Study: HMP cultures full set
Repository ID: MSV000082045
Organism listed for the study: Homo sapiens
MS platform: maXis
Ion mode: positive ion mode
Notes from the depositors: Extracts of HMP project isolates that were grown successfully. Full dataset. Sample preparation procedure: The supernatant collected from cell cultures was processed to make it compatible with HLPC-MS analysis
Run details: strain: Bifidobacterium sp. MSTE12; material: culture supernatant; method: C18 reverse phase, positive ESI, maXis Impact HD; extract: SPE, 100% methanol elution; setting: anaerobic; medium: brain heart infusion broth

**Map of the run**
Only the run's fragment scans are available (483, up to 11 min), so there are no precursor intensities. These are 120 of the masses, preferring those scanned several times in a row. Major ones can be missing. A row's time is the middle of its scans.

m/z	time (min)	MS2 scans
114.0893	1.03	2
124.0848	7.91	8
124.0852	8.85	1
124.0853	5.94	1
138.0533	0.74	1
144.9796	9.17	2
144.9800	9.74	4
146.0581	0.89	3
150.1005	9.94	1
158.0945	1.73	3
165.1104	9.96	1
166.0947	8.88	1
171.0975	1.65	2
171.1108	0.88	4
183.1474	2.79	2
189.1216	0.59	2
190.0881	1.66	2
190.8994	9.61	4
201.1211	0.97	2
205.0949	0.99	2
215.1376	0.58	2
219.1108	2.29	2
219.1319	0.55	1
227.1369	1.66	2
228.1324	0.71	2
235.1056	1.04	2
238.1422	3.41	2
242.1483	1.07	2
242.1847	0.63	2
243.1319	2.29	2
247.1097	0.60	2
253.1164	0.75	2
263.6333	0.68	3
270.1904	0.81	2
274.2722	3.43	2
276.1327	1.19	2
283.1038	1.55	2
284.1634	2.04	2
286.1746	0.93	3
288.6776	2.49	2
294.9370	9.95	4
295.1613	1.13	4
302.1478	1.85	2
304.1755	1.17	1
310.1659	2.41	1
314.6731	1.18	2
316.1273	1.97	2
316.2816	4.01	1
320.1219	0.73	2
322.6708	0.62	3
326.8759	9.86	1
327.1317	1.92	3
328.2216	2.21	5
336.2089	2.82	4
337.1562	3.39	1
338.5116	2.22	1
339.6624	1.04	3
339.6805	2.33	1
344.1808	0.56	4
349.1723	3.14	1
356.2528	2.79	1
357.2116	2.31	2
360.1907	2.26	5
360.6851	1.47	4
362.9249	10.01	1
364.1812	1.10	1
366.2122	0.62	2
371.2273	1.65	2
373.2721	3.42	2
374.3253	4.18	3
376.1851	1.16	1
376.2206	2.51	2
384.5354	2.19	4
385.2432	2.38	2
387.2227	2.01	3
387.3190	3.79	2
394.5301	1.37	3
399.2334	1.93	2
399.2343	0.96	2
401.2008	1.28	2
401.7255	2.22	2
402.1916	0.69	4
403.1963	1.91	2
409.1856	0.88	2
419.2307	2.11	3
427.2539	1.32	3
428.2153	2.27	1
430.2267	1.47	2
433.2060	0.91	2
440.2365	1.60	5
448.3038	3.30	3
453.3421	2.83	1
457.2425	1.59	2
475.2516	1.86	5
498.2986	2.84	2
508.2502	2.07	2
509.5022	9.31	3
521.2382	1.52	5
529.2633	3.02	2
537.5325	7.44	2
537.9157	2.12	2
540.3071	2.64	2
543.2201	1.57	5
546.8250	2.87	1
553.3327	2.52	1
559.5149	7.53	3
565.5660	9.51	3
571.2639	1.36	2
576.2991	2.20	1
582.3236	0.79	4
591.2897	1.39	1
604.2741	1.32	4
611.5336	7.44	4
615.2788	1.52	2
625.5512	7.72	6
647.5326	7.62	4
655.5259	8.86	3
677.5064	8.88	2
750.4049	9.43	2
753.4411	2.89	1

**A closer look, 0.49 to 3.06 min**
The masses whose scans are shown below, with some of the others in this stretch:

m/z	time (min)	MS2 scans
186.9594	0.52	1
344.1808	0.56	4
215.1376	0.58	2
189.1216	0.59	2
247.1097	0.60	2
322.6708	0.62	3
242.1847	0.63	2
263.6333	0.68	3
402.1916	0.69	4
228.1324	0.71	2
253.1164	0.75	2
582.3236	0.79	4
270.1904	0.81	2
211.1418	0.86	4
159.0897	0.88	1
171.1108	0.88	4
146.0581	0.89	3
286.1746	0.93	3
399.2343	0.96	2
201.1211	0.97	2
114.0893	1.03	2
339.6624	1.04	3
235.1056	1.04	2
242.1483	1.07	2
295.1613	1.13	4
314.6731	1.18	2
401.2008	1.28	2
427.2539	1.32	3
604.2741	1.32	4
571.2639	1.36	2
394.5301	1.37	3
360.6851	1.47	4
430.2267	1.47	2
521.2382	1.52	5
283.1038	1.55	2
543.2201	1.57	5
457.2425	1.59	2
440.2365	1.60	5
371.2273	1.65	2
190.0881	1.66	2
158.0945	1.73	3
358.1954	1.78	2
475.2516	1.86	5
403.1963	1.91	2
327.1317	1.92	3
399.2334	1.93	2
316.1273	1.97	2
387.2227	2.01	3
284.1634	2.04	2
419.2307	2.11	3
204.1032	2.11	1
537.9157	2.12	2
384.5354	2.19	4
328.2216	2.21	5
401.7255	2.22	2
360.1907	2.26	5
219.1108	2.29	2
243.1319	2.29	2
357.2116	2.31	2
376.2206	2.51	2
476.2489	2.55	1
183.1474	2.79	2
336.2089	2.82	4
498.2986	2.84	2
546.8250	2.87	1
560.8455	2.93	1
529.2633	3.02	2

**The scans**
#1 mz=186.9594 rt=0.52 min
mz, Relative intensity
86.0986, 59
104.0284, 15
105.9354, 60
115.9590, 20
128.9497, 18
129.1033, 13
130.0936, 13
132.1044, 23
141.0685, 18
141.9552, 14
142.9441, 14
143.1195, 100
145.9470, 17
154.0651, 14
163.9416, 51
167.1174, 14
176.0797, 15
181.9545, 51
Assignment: Not annotated.

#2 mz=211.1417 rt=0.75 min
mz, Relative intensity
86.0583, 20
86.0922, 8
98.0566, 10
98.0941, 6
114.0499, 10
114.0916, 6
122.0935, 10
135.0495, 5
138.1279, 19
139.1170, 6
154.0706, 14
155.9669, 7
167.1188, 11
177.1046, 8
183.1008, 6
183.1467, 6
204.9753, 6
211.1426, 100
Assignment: Losses from the precursor: CO to 183.1467. By mass alone: 114.0916 C6H12NO+.

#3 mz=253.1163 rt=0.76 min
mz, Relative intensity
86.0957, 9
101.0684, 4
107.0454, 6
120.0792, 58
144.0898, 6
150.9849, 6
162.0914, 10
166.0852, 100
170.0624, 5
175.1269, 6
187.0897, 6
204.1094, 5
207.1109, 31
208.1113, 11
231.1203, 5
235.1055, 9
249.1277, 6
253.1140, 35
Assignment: Losses from the precursor: CH2O2 to 207.1109. Peaks explained: 235.1055 C12H15N2O3+, 207.1109 C11H15N2O2+, 166.0852 C9H12NO2+, 162.0914 C10H12NO+, 120.0792 C8H10N+, 86.0957 C5H12N+. Likely Ser-phe, NC(CO)C(=O)NC(Cc1ccccc1)C(=O)O or a close isomer (C12H16N2O4, [M+H]+). Class: Carboxylic acids and derivatives.

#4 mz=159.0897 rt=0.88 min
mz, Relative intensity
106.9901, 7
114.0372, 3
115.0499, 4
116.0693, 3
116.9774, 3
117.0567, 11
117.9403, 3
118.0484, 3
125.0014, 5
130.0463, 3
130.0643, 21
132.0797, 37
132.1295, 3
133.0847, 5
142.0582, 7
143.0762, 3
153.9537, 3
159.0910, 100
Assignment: Losses from the precursor: HCN to 132.0797. By mass alone: 130.0643 C9H8N+. Often a marker: 130.0643 (indole methylene); isomers are possible.

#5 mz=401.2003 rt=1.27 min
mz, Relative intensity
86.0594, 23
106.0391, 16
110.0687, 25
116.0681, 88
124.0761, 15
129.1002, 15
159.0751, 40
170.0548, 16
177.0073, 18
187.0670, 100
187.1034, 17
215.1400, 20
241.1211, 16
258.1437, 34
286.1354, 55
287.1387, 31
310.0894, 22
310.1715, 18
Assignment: Best ion formula, uncertain: C17H29N4O7+. This scan alone may not settle the call.

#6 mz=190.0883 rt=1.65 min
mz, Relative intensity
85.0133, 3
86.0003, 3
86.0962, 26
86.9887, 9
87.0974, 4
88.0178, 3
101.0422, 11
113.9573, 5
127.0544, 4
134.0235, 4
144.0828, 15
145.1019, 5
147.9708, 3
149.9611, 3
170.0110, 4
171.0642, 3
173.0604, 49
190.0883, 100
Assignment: Losses from the precursor: NH3 to 173.0604, CH2O2 to 144.0828. Likely formula C8H15NO2S ([M+H]+, ion C8H16NO2S+). Class: Carboxylic acids and derivatives. This scan alone may not settle the call.
Possible structures for C8H15NO2S [M+H]+ (probability):
  2-butyl-1,3-thiazolidine-4-carboxylic acid, CCCCC1NC(C(=O)O)CS1: 0.10
  2-(2-methylpropyl)-1,3-thiazolidine-4-carboxylic acid, CC(C)CC1NC(C(=O)O)CS1: 0.07
  2-butan-2-yl-1,3-thiazolidine-4-carboxylic acid, CCC(C)C1NC(C(=O)O)CS1: 0.04
  2-(tert-butyl)-1,3-thiazolane-4-carboxylic acid, CC(C)(C)C1NC(C(=O)O)CS1: 0.03
  not listed: 0.76

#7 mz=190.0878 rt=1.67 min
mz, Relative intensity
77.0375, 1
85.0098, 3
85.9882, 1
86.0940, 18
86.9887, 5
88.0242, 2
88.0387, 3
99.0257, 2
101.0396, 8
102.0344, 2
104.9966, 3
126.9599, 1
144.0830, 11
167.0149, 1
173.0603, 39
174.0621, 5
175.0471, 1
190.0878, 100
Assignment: Losses from the precursor: NH3 to 173.0603, CH2O2 to 144.0830. Ion formula C8H16NO2S+; adduct and structure open. This scan alone may not settle the call.

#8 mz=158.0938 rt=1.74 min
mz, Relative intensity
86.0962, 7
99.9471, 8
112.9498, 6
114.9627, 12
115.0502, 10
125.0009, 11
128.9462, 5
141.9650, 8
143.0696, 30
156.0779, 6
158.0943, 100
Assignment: Best ion formula, uncertain: C9H13NNa+.

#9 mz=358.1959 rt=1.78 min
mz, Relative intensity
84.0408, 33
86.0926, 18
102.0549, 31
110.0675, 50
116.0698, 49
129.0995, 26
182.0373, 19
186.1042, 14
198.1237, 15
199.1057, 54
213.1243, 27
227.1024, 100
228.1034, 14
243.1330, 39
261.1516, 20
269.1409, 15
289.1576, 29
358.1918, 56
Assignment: By mass alone: 116.0698 C5H10NO2+, 102.0549 C4H8NO2+.

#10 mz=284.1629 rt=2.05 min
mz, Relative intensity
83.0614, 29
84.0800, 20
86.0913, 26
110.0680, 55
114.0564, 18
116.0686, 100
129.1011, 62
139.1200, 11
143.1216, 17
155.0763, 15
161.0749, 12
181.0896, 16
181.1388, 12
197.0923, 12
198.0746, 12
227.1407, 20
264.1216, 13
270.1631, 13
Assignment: Best ion formula, uncertain: C18H22NO2+. This scan alone may not settle the call. Some main peaks are unassigned, so the spectrum may be mixed.

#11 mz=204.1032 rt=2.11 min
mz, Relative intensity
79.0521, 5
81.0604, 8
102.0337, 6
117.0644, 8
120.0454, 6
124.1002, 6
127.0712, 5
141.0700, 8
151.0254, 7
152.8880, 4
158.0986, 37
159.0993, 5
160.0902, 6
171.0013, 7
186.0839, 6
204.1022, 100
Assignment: Losses from the precursor: CH2O2 to 158.0986. By mass alone: 141.0700 C11H9+, 102.0337 C7H4N+.

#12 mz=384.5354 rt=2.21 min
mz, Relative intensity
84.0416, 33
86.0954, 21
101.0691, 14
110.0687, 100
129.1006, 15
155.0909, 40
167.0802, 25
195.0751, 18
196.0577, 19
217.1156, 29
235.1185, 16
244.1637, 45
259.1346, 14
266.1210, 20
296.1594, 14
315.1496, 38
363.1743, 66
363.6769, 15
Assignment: By mass alone: 86.0954 C5H12N+. Often a marker: 86.0954 (leucine or isoleucine immonium); isomers are possible.

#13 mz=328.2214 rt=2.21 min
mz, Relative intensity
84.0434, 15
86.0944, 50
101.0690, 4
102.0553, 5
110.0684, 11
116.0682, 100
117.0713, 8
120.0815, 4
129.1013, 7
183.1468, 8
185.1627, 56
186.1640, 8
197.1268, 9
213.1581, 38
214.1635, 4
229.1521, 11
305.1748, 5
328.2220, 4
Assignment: Ion formula C16H30N3O4+; adduct and structure open. This scan alone may not settle the call. Some main peaks are unassigned, so the spectrum may be mixed.

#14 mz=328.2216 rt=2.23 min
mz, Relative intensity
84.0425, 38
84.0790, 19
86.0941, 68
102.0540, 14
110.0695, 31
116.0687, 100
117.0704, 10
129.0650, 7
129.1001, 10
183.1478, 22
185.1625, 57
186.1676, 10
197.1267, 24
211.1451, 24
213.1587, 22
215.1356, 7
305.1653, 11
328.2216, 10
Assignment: Ion formula C16H30N3O4+; adduct and structure open. This scan alone may not settle the call.

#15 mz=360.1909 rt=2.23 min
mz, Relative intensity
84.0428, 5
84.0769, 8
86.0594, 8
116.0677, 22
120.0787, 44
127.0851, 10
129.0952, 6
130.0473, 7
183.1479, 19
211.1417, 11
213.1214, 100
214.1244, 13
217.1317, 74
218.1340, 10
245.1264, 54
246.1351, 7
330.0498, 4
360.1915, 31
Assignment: Likely Phe-Pro-Pro, NC(Cc1ccccc1)C(=O)N1CCCC1C(=O)N1CCCC1C(=O)O or a close isomer (C19H25N3O4, [M+H]+). Class: Polypeptides.

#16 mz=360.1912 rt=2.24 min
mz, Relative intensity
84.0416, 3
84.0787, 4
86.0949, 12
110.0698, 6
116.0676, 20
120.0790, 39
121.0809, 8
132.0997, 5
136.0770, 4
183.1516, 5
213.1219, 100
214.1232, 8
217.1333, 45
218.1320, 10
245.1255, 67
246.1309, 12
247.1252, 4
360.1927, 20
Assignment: Likely formula C19H25N3O4 ([M+H]+, ion C19H26N3O4+). This scan alone may not settle the call.
Possible structures for C19H25N3O4 [M+H]+ (probability):
  Phe-Pro-Pro, NC(Cc1ccccc1)C(=O)N1CCCC1C(=O)N1CCCC1C(=O)O: 0.31
  Pro-Phe-Pro, O=C(NC(Cc1ccccc1)C(=O)N1CCCC1C(=O)O)C1CCCN1: 0.08
  not listed: 0.61

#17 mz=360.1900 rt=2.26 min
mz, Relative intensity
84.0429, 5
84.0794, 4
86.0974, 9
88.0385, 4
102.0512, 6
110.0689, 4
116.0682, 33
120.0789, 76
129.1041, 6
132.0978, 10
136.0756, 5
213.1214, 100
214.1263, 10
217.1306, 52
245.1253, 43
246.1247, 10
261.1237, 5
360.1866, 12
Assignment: Assigned product ions: 213.1214 C10H17N2O3+, 136.0756 C8H10NO+, 86.0974 C5H12N+. Likely Phe-Pro-Pro, NC(Cc1ccccc1)C(=O)N1CCCC1C(=O)N1CCCC1C(=O)O or a close isomer (C19H25N3O4, [M+H]+). Class: Polypeptides.

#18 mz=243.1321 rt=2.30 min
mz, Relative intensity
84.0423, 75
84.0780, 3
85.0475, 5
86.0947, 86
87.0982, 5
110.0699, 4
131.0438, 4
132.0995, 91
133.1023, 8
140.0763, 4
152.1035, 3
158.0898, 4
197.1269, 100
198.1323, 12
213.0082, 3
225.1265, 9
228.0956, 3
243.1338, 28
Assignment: Losses from the precursor: CH2O2 to 197.1269. Ion formula C11H19N2O4+; adduct and structure open. This scan alone may not settle the call.

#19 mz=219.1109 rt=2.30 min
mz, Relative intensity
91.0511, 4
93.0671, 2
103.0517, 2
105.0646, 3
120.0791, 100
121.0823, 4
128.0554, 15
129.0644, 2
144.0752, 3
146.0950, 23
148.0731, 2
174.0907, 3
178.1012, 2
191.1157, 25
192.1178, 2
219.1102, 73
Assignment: Losses from the precursor: CO to 191.1157. Best ion formula, uncertain: C12H15N2O2+. This scan alone may not settle the call.

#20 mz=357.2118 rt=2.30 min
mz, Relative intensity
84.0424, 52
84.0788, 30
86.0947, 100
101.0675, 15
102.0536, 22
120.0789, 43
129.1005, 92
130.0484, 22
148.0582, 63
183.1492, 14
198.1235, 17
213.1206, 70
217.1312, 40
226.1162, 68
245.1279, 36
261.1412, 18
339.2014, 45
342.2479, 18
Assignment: Losses from the precursor: H2O to 339.2014. Fragment formulas: 339.2014 C16H27N4O4+, 226.1162 C10H16N3O3+. Likely formula C16H28N4O5 ([M+H]+, ion C16H29N4O5+).

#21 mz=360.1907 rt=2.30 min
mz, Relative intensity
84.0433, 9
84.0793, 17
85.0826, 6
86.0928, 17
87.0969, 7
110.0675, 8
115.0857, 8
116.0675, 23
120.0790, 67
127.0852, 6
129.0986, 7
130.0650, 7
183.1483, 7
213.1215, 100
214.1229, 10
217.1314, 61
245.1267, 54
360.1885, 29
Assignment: Likely Phe-Pro-Pro, NC(Cc1ccccc1)C(=O)N1CCCC1C(=O)N1CCCC1C(=O)O or a close isomer (C19H25N3O4, [M+H]+). Class: Polypeptides.

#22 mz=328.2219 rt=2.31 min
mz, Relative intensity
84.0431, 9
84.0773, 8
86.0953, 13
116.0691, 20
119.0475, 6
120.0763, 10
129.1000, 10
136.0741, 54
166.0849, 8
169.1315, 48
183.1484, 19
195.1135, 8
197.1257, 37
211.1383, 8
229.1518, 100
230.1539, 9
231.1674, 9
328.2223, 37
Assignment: Peaks explained: 183.1484 C10H19N2O+, 136.0741 C8H10NO+, 116.0691 C5H10NO2+. Likely formula C16H29N3O4 ([M+H]+, ion C16H30N3O4+). Some main peaks are unassigned, so the spectrum may be mixed.

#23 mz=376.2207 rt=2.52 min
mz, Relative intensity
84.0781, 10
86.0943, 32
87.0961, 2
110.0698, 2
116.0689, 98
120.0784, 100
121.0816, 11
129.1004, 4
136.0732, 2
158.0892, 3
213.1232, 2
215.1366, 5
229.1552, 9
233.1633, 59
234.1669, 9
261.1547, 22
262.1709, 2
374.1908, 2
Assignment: Best ion formula, uncertain: C20H30N3O4+. This scan alone may not settle the call. Some main peaks are unassigned, so the spectrum may be mixed.

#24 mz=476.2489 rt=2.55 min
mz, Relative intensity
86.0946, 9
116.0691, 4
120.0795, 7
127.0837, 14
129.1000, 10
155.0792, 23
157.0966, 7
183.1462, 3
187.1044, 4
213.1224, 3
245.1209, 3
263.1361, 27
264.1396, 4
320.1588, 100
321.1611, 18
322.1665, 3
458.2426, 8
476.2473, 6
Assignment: Peaks explained: 320.1588 C16H22N3O4+, 157.0966 C7H13N2O2+, 120.0795 C8H10N+. Likely formula C23H33N5O6 ([M+H]+, ion C23H34N5O6+).
Possible structures for C23H33N5O6 [M+H]+ (probability):
  CC(C)C(NC(=O)CN)C(=O)N1CCCC1C(=O)NCC(=O)NC(Cc1ccccc1)C(=O)O (in silico): 0.11
  not listed: 0.89

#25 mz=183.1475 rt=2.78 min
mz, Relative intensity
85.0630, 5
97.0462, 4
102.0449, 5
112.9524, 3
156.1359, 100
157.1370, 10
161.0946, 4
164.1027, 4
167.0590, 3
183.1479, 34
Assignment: Losses from the precursor: HCN to 156.1359. Best ion formula, uncertain: C10H19N2O+. This scan alone may not settle the call. Some main peaks are unassigned, so the spectrum may be mixed.

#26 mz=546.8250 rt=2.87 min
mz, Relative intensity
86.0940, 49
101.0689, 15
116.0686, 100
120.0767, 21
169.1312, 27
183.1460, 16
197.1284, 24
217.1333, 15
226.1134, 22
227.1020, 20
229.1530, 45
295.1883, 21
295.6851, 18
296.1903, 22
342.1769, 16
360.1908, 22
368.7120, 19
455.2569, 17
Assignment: Unknown.

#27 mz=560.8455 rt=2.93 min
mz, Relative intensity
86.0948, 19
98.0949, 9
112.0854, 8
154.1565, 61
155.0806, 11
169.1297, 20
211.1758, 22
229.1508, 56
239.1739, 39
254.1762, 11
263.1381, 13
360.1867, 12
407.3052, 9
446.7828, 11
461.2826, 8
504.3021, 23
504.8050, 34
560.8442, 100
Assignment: By mass alone: 98.0949 C6H12N+.

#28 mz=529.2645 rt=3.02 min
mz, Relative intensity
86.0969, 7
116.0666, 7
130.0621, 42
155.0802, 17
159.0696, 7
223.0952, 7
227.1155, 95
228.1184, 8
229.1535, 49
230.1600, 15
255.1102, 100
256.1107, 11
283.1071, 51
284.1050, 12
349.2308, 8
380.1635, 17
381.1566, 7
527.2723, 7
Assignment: Best ion formula, uncertain: C27H37N4O7+. Another ion of the same compound would help confirm this.

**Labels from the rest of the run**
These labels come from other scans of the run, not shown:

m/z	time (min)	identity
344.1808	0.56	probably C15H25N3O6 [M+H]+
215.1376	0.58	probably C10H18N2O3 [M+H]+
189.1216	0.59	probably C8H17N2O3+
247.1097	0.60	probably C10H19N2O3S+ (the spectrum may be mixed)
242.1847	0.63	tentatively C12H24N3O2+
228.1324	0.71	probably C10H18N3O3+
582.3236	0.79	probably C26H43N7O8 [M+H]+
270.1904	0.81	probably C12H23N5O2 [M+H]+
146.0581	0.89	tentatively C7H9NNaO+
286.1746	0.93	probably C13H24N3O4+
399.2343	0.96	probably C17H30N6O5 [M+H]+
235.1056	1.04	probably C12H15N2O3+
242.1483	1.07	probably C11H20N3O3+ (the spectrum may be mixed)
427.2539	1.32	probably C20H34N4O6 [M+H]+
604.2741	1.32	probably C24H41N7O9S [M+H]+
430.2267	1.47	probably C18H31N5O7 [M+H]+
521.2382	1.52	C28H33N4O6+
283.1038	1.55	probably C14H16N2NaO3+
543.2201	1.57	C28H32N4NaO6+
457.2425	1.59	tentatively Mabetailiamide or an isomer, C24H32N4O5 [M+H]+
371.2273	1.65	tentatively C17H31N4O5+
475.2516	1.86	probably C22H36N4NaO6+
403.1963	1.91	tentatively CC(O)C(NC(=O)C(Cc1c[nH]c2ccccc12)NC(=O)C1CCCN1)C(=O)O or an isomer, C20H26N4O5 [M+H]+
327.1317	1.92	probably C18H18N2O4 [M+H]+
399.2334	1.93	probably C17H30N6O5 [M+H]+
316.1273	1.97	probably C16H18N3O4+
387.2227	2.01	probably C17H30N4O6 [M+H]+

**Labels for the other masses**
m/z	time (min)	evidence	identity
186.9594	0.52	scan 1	no label
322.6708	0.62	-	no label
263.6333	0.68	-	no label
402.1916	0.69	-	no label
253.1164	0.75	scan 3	likely Ser-phe or an isomer, C12H16N2O4 [M+H]+
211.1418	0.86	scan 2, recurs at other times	no label (perhaps background, or a peak's tail)
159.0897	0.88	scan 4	no label
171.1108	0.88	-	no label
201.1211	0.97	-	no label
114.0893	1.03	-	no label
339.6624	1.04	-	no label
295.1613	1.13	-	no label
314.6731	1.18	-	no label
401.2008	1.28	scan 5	tentatively C17H29N4O7+
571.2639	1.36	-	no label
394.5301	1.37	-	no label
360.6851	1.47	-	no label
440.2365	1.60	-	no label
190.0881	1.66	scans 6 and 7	probably C8H15NO2S [M+H]+
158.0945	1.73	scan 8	tentatively C9H13NNa+
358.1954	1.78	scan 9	no label
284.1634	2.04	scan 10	tentatively C18H22NO2+ (the spectrum may be mixed)
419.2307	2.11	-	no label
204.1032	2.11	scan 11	no label
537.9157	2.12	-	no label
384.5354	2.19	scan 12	no label
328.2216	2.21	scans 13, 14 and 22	probably C16H29N3O4 [M+H]+ (the spectrum may be mixed)
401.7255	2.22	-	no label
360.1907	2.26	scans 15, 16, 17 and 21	likely Phe-Pro-Pro or an isomer, C19H25N3O4 [M+H]+
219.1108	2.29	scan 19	tentatively C12H15N2O2+
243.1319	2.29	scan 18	probably C11H19N2O4+
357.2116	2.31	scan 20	probably C16H28N4O5 [M+H]+
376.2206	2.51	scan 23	tentatively C20H30N3O4+ (the spectrum may be mixed)
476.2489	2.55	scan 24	probably C23H33N5O6 [M+H]+
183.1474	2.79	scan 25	tentatively C10H19N2O+ (the spectrum may be mixed)
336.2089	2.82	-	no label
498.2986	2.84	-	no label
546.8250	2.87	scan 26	no label
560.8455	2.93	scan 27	no label
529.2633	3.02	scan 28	tentatively C27H37N4O7+